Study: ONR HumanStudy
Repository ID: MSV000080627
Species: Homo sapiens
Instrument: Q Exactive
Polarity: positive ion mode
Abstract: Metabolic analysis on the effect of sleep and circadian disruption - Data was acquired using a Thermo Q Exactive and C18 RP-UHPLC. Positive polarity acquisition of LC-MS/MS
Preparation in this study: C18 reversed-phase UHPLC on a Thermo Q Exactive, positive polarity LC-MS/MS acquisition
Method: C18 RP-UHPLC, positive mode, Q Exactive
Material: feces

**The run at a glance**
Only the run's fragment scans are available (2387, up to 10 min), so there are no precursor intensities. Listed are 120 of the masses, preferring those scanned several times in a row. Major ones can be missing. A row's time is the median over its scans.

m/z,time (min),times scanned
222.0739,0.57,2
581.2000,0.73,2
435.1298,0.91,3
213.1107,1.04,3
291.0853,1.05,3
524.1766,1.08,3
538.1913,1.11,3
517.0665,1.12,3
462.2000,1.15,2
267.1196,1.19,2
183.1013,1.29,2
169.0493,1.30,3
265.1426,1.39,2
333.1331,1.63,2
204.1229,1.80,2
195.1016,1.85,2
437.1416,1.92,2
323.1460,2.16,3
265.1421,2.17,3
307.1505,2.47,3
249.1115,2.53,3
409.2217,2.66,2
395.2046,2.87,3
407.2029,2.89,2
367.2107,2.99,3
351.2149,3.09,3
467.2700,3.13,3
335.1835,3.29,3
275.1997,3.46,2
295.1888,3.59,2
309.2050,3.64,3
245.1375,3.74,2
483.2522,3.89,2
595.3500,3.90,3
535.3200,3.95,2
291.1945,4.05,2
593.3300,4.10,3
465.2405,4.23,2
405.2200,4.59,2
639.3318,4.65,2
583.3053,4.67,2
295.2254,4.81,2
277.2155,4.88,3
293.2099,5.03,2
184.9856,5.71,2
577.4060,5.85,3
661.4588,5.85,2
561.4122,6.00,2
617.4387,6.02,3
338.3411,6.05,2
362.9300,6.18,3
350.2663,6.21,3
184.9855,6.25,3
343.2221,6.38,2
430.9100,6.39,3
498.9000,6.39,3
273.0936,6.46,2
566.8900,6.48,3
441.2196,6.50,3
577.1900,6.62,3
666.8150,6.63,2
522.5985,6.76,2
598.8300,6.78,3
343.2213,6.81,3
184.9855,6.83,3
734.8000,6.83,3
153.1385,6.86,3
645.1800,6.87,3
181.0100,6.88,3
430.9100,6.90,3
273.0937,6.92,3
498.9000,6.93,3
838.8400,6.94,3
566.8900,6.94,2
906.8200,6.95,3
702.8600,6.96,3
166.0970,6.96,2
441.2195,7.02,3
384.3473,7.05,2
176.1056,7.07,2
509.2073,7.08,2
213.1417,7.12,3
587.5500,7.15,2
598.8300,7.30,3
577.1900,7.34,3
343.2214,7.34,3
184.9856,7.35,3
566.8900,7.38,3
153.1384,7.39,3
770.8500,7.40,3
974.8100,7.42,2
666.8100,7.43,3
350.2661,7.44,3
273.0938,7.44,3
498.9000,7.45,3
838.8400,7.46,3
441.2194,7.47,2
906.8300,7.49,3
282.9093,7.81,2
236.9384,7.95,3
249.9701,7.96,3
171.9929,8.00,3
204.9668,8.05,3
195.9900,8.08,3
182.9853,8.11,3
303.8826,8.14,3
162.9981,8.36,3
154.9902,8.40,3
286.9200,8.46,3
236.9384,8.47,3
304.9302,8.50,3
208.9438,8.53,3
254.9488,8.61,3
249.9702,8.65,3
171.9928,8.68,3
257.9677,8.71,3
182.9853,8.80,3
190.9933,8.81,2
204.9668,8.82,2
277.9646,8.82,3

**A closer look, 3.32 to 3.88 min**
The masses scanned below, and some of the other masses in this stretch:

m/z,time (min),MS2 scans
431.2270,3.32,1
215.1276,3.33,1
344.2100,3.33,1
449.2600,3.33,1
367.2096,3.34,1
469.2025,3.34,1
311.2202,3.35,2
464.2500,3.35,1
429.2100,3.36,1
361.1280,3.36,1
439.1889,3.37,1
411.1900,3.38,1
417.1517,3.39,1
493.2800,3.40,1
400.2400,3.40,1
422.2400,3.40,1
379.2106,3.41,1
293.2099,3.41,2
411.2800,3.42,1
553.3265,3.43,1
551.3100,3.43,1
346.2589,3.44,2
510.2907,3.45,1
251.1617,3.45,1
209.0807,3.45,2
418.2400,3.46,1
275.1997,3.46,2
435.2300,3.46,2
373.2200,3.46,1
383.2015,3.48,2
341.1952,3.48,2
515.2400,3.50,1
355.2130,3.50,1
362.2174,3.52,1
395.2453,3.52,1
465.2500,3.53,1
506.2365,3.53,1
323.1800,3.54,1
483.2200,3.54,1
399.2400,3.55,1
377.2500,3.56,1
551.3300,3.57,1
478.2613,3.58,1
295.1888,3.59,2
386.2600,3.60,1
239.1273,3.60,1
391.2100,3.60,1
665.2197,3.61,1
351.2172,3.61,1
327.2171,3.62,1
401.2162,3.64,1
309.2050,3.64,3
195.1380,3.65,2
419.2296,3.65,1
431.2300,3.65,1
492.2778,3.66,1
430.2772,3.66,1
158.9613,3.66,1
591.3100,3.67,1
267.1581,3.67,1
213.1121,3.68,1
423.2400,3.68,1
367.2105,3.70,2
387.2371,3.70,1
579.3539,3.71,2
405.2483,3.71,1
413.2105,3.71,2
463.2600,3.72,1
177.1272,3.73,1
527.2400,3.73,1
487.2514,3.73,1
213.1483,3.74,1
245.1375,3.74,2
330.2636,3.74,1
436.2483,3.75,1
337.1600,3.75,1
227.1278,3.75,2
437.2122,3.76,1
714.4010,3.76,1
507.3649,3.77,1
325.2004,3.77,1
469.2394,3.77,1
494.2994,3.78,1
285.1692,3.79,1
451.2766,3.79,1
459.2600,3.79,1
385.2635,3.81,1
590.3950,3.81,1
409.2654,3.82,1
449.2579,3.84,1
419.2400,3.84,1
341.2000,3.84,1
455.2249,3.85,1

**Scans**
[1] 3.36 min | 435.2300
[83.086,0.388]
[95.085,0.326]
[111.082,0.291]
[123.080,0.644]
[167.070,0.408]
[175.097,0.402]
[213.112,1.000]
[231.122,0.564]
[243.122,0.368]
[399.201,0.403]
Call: Fragments with one fitting formula: 111.082 C7H11O+, 95.085 C7H11+, 83.086 C6H11+. Ranked ion formulas (unconfirmed): C24H36O5P+, score 0.12.

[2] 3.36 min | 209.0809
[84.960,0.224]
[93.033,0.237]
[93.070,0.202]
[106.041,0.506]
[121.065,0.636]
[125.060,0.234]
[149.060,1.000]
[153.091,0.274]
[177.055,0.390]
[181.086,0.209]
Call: Ion formula C11H13O4+; adduct and structure open.
Assigned peaks: 93.033 C6H5O+; 93.070 C7H9+; 121.065 C8H9O+ (loss of C3H4O3); 125.060 C7H9O2+ (loss of C4H4O2); 149.060 C9H9O2+ (loss of C2H4O2); 153.091 C9H13O2+ (loss of C2O2); 177.055 C10H9O3+ (loss of CH4O); 181.086 C10H13O3+ (loss of CO)

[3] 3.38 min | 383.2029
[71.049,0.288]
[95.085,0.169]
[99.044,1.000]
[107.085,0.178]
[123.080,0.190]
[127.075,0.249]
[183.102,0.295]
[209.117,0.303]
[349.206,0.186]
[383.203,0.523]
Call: Tentative composition C18H32NaO7+. This spectrum alone may not be enough to confirm it.
Assigned peaks: 71.049 C4H7O+; 95.085 C7H11+; 99.044 C5H7O2+; 107.085 C8H11+; 127.075 C7H11O2+; 183.102 C10H15O3+; 209.117 C12H17O3+; 383.203 precursor
Chance of each structure for C18H32O7 [M+Na]+: 0.32 Tributyl citrate, CCCCOC(=O)CC(O)(CC(=O)OCCCC)C(=O)OCCCC; 0.05 tris(2-methylpropyl) 2-hydroxypropane-1,2,3-tricarboxylate, CC(C)COC(=O)CC(O)(CC(=O)OCC(C)C)C(=O)OCC(C)C; 0.05 dibutyl 2-(1-butylperoxyethenyl)-2-hydroxybutanedioate, C=C(OOCCCC)C(O)(CC(=O)OCCCC)C(=O)OCCCC; 0.58 something else

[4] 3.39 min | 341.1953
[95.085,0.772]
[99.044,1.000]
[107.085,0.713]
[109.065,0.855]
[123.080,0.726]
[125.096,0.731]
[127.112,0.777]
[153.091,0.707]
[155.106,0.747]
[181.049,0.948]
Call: Ion formula C18H29O6+; adduct and structure open. This scan alone may not settle the call.
Assigned peaks: 95.085 C7H11+; 99.044 C5H7O2+; 107.085 C8H11+; 109.065 C7H9O+; 127.112 C8H15O+; 153.091 C9H13O2+; 155.106 C9H15O2+; 181.049 C9H9O4+

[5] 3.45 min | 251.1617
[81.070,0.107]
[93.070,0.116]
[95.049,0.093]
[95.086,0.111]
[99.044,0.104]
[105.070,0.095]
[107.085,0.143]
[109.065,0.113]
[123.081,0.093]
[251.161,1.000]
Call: Best formula C11H18N6O as [M+H]+; not identified further.
Assigned peaks: 81.070 C6H9+; 93.070 C7H9+; 95.049 C6H7O+; 95.086 C7H11+; 109.065 C7H9O+; 251.161 precursor

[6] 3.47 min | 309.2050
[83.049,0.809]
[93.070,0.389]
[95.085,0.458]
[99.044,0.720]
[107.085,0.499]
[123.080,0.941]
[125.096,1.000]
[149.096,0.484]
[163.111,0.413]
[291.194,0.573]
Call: Ion formula C18H29O4+; adduct and structure open.
Assigned peaks: 83.049 C5H7O+; 93.070 C7H9+; 95.085 C7H11+; 99.044 C5H7O2+; 107.085 C8H11+; 163.111 C11H15O+; 291.194 C18H27O3+ (loss of H2O)

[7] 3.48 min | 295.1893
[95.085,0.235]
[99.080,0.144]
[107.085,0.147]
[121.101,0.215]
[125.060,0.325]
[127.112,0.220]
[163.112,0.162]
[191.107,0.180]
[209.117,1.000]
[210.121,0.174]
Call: Ion formula C17H27O4+; adduct and structure open.
Assigned peaks: 95.085 C7H11+; 99.080 C6H11O+; 107.085 C8H11+; 125.060 C7H9O2+; 127.112 C8H15O+; 163.112 C11H15O+; 191.107 C12H15O2+; 209.117 C12H17O3+ (loss of C5H10O)

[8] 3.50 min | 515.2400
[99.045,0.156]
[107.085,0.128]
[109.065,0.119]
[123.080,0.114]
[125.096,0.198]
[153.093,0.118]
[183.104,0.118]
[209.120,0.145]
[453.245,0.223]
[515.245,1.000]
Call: Fragments with one fitting formula: 107.085 C8H11+, 99.045 C5H7O2+.

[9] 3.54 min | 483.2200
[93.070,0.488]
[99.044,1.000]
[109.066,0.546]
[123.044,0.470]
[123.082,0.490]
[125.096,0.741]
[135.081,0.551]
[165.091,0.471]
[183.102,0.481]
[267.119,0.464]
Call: Fragments with one fitting formula: 109.066 C7H9O+, 93.070 C7H9+.

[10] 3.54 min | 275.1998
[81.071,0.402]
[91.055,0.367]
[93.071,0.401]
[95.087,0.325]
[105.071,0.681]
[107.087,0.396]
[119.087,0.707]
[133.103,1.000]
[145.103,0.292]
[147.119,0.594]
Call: Fragments with one fitting formula: 95.087 C7H11+, 93.071 C7H9+, 91.055 C7H7+, 81.071 C6H9+.

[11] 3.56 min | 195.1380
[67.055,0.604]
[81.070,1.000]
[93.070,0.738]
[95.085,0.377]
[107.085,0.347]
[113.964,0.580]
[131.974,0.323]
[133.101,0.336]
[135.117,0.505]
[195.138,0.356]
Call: Ion formula C12H19O2+; adduct and structure open.
Assigned peaks: 67.055 C5H7+; 81.070 C6H9+; 93.070 C7H9+; 95.085 C7H11+; 107.085 C8H11+ (loss of C4H8O2); 133.101 C10H13+ (loss of C2H6O2); 135.117 C10H15+ (loss of C2H4O2); 195.138 precursor

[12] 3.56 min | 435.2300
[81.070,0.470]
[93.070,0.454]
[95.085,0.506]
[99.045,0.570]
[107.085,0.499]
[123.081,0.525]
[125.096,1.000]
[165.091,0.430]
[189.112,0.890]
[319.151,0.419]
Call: Fragments with one fitting formula: 107.085 C8H11+, 99.045 C5H7O2+, 95.085 C7H11+, 93.070 C7H9+, 81.070 C6H9+. Ranked ion formulas (unconfirmed): C23H35N2O4S+, score 0.14.

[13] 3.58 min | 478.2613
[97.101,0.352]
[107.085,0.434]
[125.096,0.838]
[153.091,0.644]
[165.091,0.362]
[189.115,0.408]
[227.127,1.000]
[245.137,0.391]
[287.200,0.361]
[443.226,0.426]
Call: Neutral losses: H2O + NH3 to 443.226. Fragments with one fitting formula: 107.085 C8H11+, 97.101 C7H13+. Ranked ion formulas (unconfirmed): C26H40NO5S+, score 0.46.

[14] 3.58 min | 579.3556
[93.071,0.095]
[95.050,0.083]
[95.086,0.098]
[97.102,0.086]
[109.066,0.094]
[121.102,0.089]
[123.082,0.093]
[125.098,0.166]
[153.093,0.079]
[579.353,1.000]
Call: Fragments with one fitting formula: 109.066 C7H9O+, 97.102 C7H13+, 95.086 C7H11+, 95.050 C6H7O+, 93.071 C7H9+.

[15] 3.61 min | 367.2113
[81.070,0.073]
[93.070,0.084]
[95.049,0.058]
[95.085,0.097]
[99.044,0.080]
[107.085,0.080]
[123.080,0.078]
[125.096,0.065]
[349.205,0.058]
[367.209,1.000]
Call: Tentative composition C20H31O6+.
Assigned peaks: 81.070 C6H9+; 93.070 C7H9+; 95.049 C6H7O+; 95.085 C7H11+; 99.044 C5H7O2+; 107.085 C8H11+; 367.209 precursor

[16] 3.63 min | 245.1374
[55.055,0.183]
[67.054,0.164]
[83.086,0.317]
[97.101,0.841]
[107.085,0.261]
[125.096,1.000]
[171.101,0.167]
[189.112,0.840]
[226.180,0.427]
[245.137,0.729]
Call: Ion formula C12H21O5+; adduct and structure open.
Assigned peaks: 55.055 C4H7+; 67.054 C5H7+; 83.086 C6H11+; 97.101 C7H13+; 107.085 C8H11+; 171.101 C9H15O3+ (loss of C3H6O2); 189.112 C9H17O4+ (loss of C3H4O); 245.137 precursor

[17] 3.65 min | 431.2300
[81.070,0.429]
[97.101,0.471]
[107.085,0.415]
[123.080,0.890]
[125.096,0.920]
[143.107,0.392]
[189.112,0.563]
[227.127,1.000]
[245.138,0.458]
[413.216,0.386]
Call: Tentative composition C21H35O9+.
Assigned peaks: 81.070 C6H9+; 97.101 C7H13+; 107.085 C8H11+; 143.107 C8H15O2+; 189.112 C9H17O4+; 227.127 C12H19O4+; 245.138 C12H21O5+; 413.216 C21H33O8+ (loss of H2O)

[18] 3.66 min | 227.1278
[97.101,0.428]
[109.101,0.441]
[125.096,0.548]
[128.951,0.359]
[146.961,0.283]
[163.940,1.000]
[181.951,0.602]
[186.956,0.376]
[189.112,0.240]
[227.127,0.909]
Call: Ion formula C12H19O4+; adduct and structure open. This scan alone may not settle the call.
Assigned peaks: 97.101 C7H13+; 109.101 C8H13+; 189.112 C9H17O4+ (loss of C3H2); 227.127 precursor

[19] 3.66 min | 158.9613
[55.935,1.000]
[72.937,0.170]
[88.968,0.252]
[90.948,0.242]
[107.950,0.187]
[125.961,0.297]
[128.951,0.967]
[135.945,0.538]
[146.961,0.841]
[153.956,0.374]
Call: Reads as inorganic or metal-containing ion.

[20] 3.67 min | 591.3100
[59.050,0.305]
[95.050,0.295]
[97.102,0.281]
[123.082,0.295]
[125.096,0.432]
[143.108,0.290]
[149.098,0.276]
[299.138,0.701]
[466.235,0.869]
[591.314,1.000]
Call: Fragments with one fitting formula: 97.102 C7H13+, 95.050 C6H7O+, 59.050 C3H7O+.

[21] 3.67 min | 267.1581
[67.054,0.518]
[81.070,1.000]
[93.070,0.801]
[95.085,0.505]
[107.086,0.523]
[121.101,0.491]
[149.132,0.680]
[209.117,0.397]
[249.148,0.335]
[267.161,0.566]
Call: Ion formula C15H23O4+; adduct and structure open.
Assigned peaks: 67.054 C5H7+; 81.070 C6H9+; 93.070 C7H9+; 95.085 C7H11+; 107.086 C8H11+; 149.132 C11H17+; 209.117 C12H17O3+ (loss of C3H6O); 249.148 C15H21O3+ (loss of H2O); 267.161 precursor
Chance of each structure: 0.16 Dihydroartemisinin, CC1CCC2C(C)C(O)OC3OC4(C)CCC1C32OO4 as [M+H-H2O]+; 0.06 CC1=COC2OC3(C)CCC4C(C)CCC1C24OO3 as [M+H]+; 0.03 Deoxyartemisinin, CC1CCC2C(C)C(=O)OC3OC4(C)CCC1C32O4 as [M+H]+; 0.75 something else

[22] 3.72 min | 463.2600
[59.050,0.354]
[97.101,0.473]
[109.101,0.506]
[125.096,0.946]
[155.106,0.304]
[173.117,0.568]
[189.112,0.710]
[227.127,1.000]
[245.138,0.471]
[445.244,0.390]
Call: Fragments with one fitting formula: 109.101 C8H13+, 97.101 C7H13+, 59.050 C3H7O+.

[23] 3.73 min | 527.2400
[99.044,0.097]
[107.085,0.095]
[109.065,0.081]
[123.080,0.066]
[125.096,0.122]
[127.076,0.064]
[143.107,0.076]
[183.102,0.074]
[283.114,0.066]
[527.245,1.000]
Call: Tentative composition C28H40KO7+.
Assigned peaks: 99.044 C5H7O2+; 107.085 C8H11+; 109.065 C7H9O+; 127.076 C7H11O2+; 143.107 C8H15O2+; 183.102 C10H15O3+; 527.245 precursor

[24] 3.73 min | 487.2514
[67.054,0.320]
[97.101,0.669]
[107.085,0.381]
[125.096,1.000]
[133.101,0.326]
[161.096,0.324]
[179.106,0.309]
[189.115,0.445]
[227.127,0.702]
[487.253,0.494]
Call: Tentative composition C24H39O10+.
Assigned peaks: 67.054 C5H7+; 97.101 C7H13+; 107.085 C8H11+; 133.101 C10H13+; 161.096 C11H13O+; 179.106 C11H15O2+; 227.127 C12H19O4+; 487.253 precursor

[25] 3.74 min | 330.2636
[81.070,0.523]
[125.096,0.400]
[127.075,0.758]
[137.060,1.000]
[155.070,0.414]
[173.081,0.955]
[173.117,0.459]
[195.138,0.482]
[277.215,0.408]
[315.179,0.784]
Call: C18H36NO4+; most likely C18H32O4 as [M+NH4]+. No structure assigned.
Assigned peaks: 81.070 C6H9+; 127.075 C7H11O2+; 137.060 C8H9O2+; 155.070 C8H11O3+; 173.081 C8H13O4+; 173.117 C9H17O3+; 277.215 C18H29O2+ (loss of 2 H2O + NH3)

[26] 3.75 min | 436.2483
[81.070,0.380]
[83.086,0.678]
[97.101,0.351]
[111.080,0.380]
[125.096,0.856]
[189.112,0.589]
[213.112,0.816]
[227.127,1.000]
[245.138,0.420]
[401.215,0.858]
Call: Fragments with one fitting formula: 97.101 C7H13+, 83.086 C6H11+, 81.070 C6H9+.

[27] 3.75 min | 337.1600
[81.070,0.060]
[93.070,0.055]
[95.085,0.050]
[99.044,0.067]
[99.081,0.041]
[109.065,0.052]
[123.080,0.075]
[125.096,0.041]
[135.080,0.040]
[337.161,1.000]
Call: Tentative composition C16H26NaO6+. Another ion of the same compound would help confirm this.
Assigned peaks: 81.070 C6H9+; 93.070 C7H9+; 95.085 C7H11+; 99.044 C5H7O2+; 99.081 C6H11O+; 109.065 C7H9O+; 337.161 precursor

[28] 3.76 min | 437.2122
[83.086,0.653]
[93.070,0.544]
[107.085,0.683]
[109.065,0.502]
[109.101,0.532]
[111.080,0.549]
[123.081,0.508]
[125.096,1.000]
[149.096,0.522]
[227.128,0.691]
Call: C21H34NaO8+; most likely C21H34O8 as [M+Na]+. No structure assigned. Another ion of the same compound would help confirm this.
Assigned peaks: 83.086 C6H11+; 93.070 C7H9+; 107.085 C8H11+; 109.065 C7H9O+; 109.101 C8H13+; 111.080 C7H11O+; 227.128 C12H19O4+

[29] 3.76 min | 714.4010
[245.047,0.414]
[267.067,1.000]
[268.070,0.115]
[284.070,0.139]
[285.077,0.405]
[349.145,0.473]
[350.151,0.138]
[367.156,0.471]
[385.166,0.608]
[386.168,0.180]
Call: Unknown.

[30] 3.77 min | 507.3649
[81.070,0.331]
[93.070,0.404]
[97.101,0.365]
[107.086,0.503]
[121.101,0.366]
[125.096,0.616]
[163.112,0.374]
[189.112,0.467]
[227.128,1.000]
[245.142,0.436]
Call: Tentative composition C30H51O6+. This scan alone may not settle the call.
Assigned peaks: 81.070 C6H9+; 93.070 C7H9+; 97.101 C7H13+; 107.086 C8H11+; 163.112 C11H15O+; 189.112 C9H17O4+; 227.128 C12H19O4+

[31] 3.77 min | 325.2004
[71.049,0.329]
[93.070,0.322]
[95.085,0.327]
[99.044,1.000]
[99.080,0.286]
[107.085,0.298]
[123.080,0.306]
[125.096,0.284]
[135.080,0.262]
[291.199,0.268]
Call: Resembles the [M+H-H2O]+ spectrum of FA 18:3;O2 (m/z 293.2111); the precursor differs by +O2. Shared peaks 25, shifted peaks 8. That gives C18H29O5+. The formula is firmer than the structure.
Assigned peaks: 71.049 C4H7O+; 93.070 C7H9+; 95.085 C7H11+; 99.044 C5H7O2+; 107.085 C8H11+

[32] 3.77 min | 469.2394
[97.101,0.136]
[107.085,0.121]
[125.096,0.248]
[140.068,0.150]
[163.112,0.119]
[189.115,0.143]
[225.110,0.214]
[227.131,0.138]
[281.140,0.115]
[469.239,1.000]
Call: Fragments with one fitting formula: 107.085 C8H11+, 97.101 C7H13+.

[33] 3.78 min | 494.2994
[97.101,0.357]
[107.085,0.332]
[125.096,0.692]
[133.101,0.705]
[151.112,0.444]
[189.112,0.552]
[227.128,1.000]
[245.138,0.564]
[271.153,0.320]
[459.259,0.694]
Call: Tentative composition C23H44NO10+. Another ion of the same compound would help confirm this.
Assigned peaks: 97.101 C7H13+; 107.085 C8H11+; 133.101 C10H13+; 151.112 C10H15O+; 189.112 C9H17O4+; 227.128 C12H19O4+; 245.138 C12H21O5+; 271.153 C14H23O5+; 459.259 C23H39O9+ (loss of H2O + NH3)

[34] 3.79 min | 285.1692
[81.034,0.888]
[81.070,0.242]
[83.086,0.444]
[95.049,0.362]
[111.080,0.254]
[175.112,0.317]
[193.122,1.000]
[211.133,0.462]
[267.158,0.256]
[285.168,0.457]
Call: C15H25O5+; most likely C15H24O5 as [M+H]+. No structure assigned.
Assigned peaks: 81.034 C5H5O+; 81.070 C6H9+; 83.086 C6H11+; 95.049 C6H7O+; 111.080 C7H11O+; 175.112 C12H15O+; 193.122 C12H17O2+ (loss of C3H8O3); 211.133 C12H19O3+ (loss of C3H6O2); 267.158 C15H23O4+ (loss of H2O); 285.168 precursor
Chance of each structure for C15H24O5 [M+H]+: 0.11 O=C(CCCCCCCc1ccco1)OCC(O)CO (in silico); 0.10 CCC=CCC1C(=O)CCC1CC(=O)OCC(O)CO; 0.79 something else

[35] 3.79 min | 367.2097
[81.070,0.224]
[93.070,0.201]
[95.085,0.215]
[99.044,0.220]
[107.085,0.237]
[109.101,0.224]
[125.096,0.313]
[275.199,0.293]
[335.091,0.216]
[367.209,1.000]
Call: Tentative composition C20H31O6+. This scan alone may not settle the call.
Assigned peaks: 81.070 C6H9+; 93.070 C7H9+; 95.085 C7H11+; 99.044 C5H7O2+; 107.085 C8H11+; 109.101 C8H13+; 275.199 C18H27O2+ (loss of C2H4O4); 367.209 precursor

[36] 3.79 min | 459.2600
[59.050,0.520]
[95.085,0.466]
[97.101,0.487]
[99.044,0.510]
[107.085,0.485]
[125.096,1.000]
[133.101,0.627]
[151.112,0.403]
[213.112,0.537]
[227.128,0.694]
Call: Fragments with one fitting formula: 133.101 C10H13+, 107.085 C8H11+, 97.101 C7H13+, 95.085 C7H11+, 59.050 C3H7O+. Ranked ion formulas (unconfirmed): C23H39O9+, score 0.30. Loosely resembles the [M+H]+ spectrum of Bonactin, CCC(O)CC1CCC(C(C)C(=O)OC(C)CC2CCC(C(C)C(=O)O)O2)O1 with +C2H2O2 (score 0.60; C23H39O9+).

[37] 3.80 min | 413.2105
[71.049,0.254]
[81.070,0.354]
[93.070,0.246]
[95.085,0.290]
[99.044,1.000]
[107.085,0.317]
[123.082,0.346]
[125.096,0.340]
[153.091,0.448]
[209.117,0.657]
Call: Fragments with one fitting formula: 107.085 C8H11+, 95.085 C7H11+, 93.070 C7H9+, 81.070 C6H9+.

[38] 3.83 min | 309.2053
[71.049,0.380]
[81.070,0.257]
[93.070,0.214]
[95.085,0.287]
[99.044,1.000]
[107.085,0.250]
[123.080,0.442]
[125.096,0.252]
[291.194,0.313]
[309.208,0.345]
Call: Ion formula C18H29O4+; adduct and structure open.
Assigned peaks: 71.049 C4H7O+; 81.070 C6H9+; 93.070 C7H9+; 95.085 C7H11+; 99.044 C5H7O2+; 107.085 C8H11+; 291.194 C18H27O3+ (loss of H2O); 309.208 precursor

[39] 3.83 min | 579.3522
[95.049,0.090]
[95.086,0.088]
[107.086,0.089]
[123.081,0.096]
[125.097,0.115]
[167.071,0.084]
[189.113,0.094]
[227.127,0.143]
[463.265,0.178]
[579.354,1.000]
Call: Tentative composition C32H51O9+. Another ion of the same compound would help confirm this.
Assigned peaks: 95.049 C6H7O+; 95.086 C7H11+; 107.086 C8H11+; 167.071 C9H11O3+; 189.113 C9H17O4+; 227.127 C12H19O4+; 579.354 precursor

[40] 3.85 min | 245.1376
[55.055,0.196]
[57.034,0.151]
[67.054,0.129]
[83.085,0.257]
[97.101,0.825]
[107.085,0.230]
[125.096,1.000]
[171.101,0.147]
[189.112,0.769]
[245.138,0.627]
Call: Ion formula C12H21O5+; adduct and structure open.
Assigned peaks: 55.055 C4H7+; 57.034 C3H5O+; 67.054 C5H7+; 83.085 C6H11+; 97.101 C7H13+; 107.085 C8H11+; 171.101 C9H15O3+ (loss of C3H6O2); 189.112 C9H17O4+ (loss of C3H4O); 245.138 precursor

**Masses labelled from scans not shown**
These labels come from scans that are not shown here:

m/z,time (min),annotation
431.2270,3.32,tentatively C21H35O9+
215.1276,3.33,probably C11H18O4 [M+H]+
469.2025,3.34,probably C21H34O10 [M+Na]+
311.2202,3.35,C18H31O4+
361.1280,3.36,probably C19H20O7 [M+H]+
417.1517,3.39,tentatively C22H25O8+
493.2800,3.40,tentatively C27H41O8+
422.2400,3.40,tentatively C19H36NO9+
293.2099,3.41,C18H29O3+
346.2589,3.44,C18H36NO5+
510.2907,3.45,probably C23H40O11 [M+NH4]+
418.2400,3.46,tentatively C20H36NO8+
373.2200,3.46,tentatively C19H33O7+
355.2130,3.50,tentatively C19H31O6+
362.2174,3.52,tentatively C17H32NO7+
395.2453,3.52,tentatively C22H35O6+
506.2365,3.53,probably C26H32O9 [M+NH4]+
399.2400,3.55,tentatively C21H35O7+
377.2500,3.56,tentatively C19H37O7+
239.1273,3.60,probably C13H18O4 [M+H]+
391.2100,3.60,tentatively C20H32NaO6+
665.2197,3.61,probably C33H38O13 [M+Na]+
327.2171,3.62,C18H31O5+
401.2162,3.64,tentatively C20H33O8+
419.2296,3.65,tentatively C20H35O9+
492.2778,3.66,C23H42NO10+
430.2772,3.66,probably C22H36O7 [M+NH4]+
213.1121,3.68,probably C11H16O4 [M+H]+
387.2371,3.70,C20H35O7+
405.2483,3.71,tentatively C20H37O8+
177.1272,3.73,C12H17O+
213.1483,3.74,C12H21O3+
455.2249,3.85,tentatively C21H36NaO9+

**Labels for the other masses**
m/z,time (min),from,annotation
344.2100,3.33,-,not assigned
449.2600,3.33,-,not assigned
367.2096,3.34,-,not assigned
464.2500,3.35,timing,probably [M+NH4]+ of the molecule that gives 469.2025 (C21H34O10)
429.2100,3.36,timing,probably [M+H-H2O]+ of the molecule that gives 469.2025 (C21H34O10)
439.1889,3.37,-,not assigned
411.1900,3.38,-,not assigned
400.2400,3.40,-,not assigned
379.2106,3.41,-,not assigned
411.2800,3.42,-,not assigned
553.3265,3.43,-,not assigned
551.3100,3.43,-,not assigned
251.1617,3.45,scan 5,probably C11H18N6O [M+H]+
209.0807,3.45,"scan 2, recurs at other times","C11H13O4+ (perhaps background, or a peak's tail)"
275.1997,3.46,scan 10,not assigned
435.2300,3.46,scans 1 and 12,not assigned
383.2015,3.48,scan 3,tentatively C18H32NaO7+
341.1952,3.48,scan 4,probably C18H29O6+
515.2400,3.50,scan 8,not assigned
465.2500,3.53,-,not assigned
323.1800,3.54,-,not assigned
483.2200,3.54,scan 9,not assigned
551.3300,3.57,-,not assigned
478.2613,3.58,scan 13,not assigned
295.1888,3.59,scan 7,C17H27O4+
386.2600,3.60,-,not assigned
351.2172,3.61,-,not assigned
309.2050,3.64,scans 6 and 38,C18H29O4+
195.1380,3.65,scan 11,C12H19O2+
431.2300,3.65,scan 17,tentatively C21H35O9+
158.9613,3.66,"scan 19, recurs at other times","probably an inorganic or metal-containing ion (perhaps background, or a peak's tail)"
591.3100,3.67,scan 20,not assigned
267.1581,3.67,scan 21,C15H23O4+
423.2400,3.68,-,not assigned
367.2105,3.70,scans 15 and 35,tentatively C20H31O6+
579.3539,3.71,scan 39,tentatively C32H51O9+
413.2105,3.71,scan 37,not assigned
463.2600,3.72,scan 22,not assigned
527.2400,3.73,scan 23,tentatively C28H40KO7+
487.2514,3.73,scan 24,tentatively C24H39O10+
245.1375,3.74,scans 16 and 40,C12H21O5+
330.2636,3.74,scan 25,probably C18H32O4 [M+NH4]+
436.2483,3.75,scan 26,not assigned
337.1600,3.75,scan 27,tentatively C16H26NaO6+
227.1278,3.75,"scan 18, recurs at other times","probably C12H19O4+ (perhaps background, or a peak's tail)"
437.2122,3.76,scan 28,probably C21H34O8 [M+Na]+
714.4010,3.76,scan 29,not assigned
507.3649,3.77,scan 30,tentatively C30H51O6+
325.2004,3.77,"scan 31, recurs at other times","C18H29O5+ (perhaps background, or a peak's tail)"
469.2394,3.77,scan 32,not assigned
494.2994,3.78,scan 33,tentatively C23H44NO10+
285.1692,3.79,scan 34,probably C15H24O5 [M+H]+
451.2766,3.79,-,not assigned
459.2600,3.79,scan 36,not assigned
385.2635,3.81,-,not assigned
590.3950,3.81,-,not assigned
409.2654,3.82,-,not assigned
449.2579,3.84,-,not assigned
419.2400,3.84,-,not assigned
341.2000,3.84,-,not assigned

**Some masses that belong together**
- At 3.34 min, 3 masses probably come from one molecule, C21H34O10: 469.2025 [M+Na]+, 464.2500 [M+NH4]+ and 429.2100 [M+H-H2O]+.